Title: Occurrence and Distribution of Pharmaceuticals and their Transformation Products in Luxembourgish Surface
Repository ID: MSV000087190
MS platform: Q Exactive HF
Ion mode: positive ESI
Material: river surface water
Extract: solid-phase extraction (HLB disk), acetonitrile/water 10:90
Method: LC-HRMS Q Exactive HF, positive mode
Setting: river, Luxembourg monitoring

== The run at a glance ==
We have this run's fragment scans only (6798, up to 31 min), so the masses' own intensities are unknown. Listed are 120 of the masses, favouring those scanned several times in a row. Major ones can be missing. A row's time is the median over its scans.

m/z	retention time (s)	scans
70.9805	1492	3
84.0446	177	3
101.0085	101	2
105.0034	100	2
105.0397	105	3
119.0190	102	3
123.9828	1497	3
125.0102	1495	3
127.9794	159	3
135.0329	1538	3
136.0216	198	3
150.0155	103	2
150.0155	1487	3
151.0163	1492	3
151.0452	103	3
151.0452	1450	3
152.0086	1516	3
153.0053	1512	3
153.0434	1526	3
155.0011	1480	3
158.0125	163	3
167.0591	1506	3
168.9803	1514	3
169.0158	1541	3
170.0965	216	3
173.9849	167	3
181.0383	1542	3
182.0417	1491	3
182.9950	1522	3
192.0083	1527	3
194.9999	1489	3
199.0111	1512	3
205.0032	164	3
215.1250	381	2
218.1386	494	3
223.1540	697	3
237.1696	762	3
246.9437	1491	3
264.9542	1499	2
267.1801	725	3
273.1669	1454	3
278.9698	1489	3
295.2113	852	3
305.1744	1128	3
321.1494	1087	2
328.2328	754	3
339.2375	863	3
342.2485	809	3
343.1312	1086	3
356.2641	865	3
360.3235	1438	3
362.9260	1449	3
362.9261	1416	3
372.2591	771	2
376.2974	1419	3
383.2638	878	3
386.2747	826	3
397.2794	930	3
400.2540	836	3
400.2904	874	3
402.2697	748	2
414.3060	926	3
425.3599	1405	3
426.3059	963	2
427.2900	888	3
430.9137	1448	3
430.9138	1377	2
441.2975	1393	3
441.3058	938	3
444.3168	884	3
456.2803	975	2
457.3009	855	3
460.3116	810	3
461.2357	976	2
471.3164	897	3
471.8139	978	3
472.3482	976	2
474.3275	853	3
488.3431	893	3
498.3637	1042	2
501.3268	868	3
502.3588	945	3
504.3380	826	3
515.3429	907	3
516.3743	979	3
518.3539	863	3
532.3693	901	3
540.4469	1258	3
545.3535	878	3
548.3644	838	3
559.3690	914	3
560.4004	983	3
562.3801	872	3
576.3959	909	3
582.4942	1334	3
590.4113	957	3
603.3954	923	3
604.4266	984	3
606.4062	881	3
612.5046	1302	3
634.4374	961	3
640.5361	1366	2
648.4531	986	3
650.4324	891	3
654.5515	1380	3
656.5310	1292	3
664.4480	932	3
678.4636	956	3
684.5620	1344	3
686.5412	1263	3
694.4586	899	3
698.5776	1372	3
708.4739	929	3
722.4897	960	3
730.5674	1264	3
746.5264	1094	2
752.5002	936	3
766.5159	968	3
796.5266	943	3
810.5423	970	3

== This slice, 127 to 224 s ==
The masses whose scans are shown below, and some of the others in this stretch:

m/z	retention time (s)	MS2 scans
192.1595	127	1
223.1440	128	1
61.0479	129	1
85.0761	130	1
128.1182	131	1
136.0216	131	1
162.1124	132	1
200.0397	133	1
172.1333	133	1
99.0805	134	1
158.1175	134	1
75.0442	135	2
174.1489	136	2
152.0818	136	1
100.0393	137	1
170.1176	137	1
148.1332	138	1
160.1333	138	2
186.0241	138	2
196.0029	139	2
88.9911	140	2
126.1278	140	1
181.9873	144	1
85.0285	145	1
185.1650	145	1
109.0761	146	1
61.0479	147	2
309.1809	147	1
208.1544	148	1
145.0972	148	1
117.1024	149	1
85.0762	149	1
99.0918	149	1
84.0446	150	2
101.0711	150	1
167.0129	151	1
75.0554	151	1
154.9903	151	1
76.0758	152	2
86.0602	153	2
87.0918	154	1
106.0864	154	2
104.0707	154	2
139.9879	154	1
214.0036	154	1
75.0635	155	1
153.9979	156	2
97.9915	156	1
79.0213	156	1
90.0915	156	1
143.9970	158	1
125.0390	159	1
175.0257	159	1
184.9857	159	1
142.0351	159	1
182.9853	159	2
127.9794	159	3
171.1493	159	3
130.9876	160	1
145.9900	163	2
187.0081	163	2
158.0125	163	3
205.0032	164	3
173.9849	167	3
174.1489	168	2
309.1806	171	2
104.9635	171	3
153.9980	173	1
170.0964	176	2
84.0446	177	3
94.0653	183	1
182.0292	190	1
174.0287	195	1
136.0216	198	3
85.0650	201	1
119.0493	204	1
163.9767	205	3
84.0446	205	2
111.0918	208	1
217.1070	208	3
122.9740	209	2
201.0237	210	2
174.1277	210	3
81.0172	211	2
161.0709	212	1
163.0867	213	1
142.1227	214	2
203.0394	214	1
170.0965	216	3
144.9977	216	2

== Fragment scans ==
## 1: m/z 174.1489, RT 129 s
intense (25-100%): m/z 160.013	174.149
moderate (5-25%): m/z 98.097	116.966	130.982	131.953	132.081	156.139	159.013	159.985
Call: Ion formula C9H20NO2+; adduct and structure open.

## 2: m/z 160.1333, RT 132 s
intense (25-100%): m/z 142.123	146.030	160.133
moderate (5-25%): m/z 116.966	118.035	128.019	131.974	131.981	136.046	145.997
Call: Ion formula C8H18NO2+; adduct and structure open. Much of the strong signal is not assigned to this ion.

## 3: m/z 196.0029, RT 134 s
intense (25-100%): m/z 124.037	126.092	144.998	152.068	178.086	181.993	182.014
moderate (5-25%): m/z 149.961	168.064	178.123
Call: Likely iron adduct ion: FeC4H12O5+. This scan alone may not settle the call. (p = 0.95)

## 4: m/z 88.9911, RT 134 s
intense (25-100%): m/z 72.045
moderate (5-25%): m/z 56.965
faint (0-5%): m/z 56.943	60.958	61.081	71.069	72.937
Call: Neutral losses: CH4O to 56.965. No confident formula. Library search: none.

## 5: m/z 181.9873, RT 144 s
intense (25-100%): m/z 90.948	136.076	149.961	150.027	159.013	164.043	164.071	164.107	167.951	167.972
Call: Likely iron adduct ion: FeC3H10O5+. This scan alone may not settle the call. (p = 0.85)

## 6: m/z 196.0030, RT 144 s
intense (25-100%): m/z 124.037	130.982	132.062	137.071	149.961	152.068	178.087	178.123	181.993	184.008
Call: Likely iron adduct ion: FeC4H12O5+. This scan alone may not settle the call. (p = 0.95)

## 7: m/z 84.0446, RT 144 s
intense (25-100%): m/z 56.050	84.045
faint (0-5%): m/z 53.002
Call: Ion formula probably C4H6NO+. (p = 0.83).
Fragment ions: 53.002 C3HO+ (loss of CH5N); 56.050 C3H6N+ (loss of CO); 84.045 precursor

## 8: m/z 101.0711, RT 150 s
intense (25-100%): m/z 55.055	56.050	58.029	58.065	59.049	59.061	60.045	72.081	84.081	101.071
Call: Neutral losses: C2H2O to 59.061, HNCO to 58.065, CH3NO to 56.050. Fragments with one fitting formula: 60.045 C2H6NO+, 59.061 C2H7N2+, 59.049 C3H7O+, 58.065 C3H8N+, 58.029 C2H4NO+, 56.050 C3H6N+, 55.055 C4H7+. No confident formula. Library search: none.

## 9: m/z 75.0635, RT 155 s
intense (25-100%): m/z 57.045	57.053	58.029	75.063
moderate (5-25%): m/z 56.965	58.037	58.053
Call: Ion formula C3H8NO+; adduct and structure open. What was isolated is the M+1 isotope of that ion.

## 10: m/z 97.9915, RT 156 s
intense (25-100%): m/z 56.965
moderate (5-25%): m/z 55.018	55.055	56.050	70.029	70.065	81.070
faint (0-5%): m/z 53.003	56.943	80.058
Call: No confident formula. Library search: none.

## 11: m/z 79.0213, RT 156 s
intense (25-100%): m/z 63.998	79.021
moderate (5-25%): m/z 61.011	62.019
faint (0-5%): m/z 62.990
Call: Best structure, with high confidence: Dimethyl sulfoxide, C[S+](C)[O-] (C2H6OS, [M+H]+). (p = 0.90).
Fragment ions: 61.011 C2H5S+ (loss of H2O); 79.021 precursor
Structure candidates for C2H6OS [M+H]+, most likely first: Dimethyl sulfoxide, C[S+](C)[O-] 90%; something else 10%

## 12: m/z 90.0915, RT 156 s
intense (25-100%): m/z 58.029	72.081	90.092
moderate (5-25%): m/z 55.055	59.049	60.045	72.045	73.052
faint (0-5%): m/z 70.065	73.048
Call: Likely Dimethylethanolamine, CN(C)CCO (C4H11NO, [M+H]+). (p = 0.76).
Fragment ions: 55.055 C4H7+ (loss of H2O + NH3); 59.049 C3H7O+ (loss of CH5N); 60.045 C2H6NO+ (loss of C2H6); 72.081 C4H10N+ (loss of H2O); 90.092 precursor
Structure candidates for C4H11NO [M+H]+, most likely first: Dimethylethanolamine, CN(C)CCO 76%; something else 24%

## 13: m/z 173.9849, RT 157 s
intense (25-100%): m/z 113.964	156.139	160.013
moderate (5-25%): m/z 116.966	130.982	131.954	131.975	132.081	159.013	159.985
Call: Likely iron adduct ion: FeC4H8NO3+. This scan alone may not settle the call. (p = 0.95)

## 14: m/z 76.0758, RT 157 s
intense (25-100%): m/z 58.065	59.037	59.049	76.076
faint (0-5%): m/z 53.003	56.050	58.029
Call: Likely formula C3H9NO ([M+H]+, ion C3H10NO+). (p = 1.00).
Fragment ions: 58.065 C3H8N+ (loss of H2O); 59.049 C3H7O+ (loss of NH3); 76.076 precursor
Structure candidates for C3H9NO [M+H]+, most likely first: Alaninol, CC(N)CO 37%; 3-Amino-1-propanol, NCCCO 6%; 1-Amino-2-propanol, CC(O)CN 4%; something else 53%

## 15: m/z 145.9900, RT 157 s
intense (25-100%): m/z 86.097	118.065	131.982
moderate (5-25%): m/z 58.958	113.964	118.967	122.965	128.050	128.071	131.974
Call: No confident formula. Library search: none.

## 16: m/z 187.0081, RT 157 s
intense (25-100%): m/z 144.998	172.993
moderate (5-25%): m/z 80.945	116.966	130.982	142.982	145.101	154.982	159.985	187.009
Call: Neutral losses: CH4O to 154.982, C2H2O to 144.998. No confident formula. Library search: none.

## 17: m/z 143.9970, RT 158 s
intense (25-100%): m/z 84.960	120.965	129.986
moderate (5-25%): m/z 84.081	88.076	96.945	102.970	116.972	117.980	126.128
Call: Likely inorganic or metal-containing ion. (p = 0.65)

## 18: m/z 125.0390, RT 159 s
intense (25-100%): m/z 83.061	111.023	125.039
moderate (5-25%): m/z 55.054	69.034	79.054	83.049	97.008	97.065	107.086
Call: Neutral losses: C2H4 to 97.008. No confident formula. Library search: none.

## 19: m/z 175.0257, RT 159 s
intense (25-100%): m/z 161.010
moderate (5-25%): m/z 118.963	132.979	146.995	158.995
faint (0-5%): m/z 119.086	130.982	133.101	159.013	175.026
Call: Likely calcium adduct ion: CaC3H12O4Na+. (p = 0.62)

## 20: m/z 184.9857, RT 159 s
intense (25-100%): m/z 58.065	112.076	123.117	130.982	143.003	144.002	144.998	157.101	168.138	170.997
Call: Likely inorganic or metal-containing ion. This scan alone may not settle the call. (p = 0.78)

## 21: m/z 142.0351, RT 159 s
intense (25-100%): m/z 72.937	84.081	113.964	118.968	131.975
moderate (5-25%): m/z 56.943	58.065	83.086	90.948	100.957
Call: No confident formula. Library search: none.

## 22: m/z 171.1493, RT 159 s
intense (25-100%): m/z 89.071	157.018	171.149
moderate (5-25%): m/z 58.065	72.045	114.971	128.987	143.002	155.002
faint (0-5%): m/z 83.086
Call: Ion formula probably C9H19N2O+.

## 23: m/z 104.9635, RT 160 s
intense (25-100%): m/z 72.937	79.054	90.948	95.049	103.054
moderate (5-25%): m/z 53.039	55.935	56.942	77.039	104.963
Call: Likely iron adduct ion: FeCH5O2+. (p = 0.97)

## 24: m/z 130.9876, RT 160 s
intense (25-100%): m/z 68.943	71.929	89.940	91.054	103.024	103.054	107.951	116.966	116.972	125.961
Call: Likely inorganic or metal-containing ion. (p = 0.80)

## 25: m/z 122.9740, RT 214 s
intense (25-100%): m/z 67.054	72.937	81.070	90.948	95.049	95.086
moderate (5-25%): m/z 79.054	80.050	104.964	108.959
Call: Neutral losses: H2O to 104.964, CH4O to 90.948. No confident formula. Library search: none.

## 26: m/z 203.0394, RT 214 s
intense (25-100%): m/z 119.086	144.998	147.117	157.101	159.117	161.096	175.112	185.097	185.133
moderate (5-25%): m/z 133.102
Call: No confident formula. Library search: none.

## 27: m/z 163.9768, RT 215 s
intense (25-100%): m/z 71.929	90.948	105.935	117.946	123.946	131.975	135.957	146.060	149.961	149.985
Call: Likely inorganic or metal-containing ion. (p = 0.80)

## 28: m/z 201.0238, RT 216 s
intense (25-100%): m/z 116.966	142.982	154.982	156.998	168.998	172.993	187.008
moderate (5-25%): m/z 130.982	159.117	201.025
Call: Neutral losses: C2H4 to 172.993, CH4O to 168.998, C2H6O to 154.982. No confident formula. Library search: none.

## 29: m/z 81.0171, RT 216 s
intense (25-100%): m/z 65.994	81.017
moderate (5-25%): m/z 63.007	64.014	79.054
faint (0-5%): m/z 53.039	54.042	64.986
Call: Neutral losses: H2O to 63.007. No confident formula. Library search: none.

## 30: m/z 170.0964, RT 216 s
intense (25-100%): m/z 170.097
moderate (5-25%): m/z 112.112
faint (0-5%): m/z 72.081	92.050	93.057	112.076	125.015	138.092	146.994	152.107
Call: Ion formula C12H12N+; adduct and structure open.

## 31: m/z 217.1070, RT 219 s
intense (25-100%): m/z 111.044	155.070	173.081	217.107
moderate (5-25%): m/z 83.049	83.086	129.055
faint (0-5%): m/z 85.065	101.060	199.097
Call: Tentatively Lactone G (AA-DEG), O=C1CCCCC(=O)OCCOCCO1 or a related isomer (C10H16O5, [M+H]+). (p = 0.60).
Fragment ions: 83.049 C5H7O+; 83.086 C6H11+; 85.065 C5H9O+; 101.060 C5H9O2+; 111.044 C6H7O2+; 129.055 C6H9O3+ (loss of C4H8O2); 155.070 C8H11O3+ (loss of C2H6O2); 173.081 C8H13O4+ (loss of C2H4O); 199.097 C10H15O4+ (loss of H2O); 217.107 precursor
Structure candidates for C10H16O5 [M+H]+, most likely first: Lactone G (AA-DEG), O=C1CCCCC(=O)OCCOCCO1 46%; something else 54%

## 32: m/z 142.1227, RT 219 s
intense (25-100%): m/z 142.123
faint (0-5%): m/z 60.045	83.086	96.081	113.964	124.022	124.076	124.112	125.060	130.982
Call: Ion formula C8H16NO+; adduct and structure open. (p = 0.99).
Fragment ions: 60.045 C2H6NO+ (loss of C6H10); 83.086 C6H11+ (loss of C2H5NO); 96.081 C6H10N+ (loss of C2H6O); 124.112 C8H14N+ (loss of H2O); 142.123 precursor
Structure candidates, most likely first: Pregabalin, CC(C)CC(CN)CC(=O)O as [M+H-H2O]+ 22%; Tropine, CN1C2CCC1CC(O)C2 as [M+H]+ 7%; 1,2,3,5,6,7,8,8a-octahydroindolizin-1-ol, OC1CCN2CCCCC12 as [M+H]+ 7%; something else 64%

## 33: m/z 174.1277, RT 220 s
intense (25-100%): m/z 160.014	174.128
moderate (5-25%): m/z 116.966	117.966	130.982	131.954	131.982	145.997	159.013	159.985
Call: Ion formula probably C12H16N+. This ion alone may not settle the call. Much of the strong signal is not assigned to this ion.

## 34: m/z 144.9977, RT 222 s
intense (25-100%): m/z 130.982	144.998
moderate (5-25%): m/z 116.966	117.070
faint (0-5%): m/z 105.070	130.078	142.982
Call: Likely inorganic or metal-containing ion. (p = 0.80)

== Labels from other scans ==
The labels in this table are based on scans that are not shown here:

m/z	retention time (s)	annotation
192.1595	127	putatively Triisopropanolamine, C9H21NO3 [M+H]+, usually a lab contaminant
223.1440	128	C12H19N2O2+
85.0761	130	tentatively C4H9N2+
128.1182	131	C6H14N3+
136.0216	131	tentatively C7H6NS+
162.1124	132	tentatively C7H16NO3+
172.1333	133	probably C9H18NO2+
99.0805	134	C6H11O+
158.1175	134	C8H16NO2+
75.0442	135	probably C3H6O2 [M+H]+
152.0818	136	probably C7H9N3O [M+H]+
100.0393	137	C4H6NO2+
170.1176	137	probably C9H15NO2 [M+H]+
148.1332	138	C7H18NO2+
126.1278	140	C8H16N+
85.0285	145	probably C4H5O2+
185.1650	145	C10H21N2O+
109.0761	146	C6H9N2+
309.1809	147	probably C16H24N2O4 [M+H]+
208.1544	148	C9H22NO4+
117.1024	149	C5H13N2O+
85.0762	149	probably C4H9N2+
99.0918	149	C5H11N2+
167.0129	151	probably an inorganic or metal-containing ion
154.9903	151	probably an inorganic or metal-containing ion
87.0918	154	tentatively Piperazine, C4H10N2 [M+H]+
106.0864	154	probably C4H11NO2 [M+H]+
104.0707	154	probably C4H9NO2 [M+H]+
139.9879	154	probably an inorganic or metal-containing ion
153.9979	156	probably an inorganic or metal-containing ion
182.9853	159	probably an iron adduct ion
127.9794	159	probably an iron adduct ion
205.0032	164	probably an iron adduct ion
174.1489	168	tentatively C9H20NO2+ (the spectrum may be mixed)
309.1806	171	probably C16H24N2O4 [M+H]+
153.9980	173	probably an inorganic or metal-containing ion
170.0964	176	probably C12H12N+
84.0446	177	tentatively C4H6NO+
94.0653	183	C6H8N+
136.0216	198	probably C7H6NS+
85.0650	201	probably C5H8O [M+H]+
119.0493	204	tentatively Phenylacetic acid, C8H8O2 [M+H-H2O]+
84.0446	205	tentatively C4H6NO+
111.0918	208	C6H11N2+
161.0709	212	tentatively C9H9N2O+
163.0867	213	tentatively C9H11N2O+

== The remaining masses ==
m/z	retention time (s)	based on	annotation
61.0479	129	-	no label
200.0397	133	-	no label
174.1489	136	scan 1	probably C9H20NO2+
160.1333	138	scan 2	probably C8H18NO2+ (the spectrum may be mixed)
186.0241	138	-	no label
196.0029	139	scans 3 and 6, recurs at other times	probably an iron adduct ion (perhaps background, or a peak's tail)
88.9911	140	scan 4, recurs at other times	no label (perhaps background, or a peak's tail)
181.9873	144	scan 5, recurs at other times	probably an iron adduct ion (perhaps background, or a peak's tail)
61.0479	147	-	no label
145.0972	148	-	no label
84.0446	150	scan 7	tentatively C4H6NO+
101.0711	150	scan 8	no label
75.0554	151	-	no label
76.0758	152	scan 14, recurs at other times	probably C3H9NO [M+H]+ (perhaps background, or a peak's tail)
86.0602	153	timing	probably [M+H-H2O]+ of the molecule that gives 104.0707 (C4H9NO2)
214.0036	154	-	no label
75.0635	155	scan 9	perhaps an isotope peak of C3H8NO+
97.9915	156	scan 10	no label
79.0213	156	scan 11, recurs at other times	Dimethyl sulfoxide, C2H6OS [M+H]+, usually a lab contaminant (perhaps background, or a peak's tail)
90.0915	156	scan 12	likely Dimethylethanolamine, C4H11NO [M+H]+
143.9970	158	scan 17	probably an inorganic or metal-containing ion
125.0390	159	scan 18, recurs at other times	no label (perhaps background, or a peak's tail)
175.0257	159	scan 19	probably a calcium adduct ion
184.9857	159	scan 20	probably an inorganic or metal-containing ion
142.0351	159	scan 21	no label
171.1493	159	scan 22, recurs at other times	tentatively C9H19N2O+ (perhaps background, or a peak's tail)
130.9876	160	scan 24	probably an inorganic or metal-containing ion
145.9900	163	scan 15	no label
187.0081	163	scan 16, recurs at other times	no label (perhaps background, or a peak's tail)
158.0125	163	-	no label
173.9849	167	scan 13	probably an iron adduct ion
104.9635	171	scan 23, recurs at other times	probably an iron adduct ion (perhaps background, or a peak's tail)
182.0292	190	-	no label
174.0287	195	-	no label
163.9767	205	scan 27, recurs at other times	probably an inorganic or metal-containing ion (perhaps background, or a peak's tail)
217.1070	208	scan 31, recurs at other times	tentatively Lactone G (AA-DEG) or an isomer, C10H16O5 [M+H]+, usually a lab contaminant (perhaps background, or a peak's tail)
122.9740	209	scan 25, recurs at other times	no label (perhaps background, or a peak's tail)
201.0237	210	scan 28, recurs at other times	no label (perhaps background, or a peak's tail)
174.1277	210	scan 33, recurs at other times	tentatively C12H16N+ (the spectrum may be mixed) (perhaps background, or a peak's tail)
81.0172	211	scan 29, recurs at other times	no label (perhaps background, or a peak's tail)
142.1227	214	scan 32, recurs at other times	C8H16NO+ (perhaps background, or a peak's tail)
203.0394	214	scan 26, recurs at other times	no label (perhaps background, or a peak's tail)
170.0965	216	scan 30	probably C12H12N+
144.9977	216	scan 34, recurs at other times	probably an inorganic or metal-containing ion (perhaps background, or a peak's tail)

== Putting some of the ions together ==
- At 154 s, 2 masses probably come from one molecule, C4H9NO2: 104.0707 [M+H]+ and 86.0602 [M+H-H2O]+.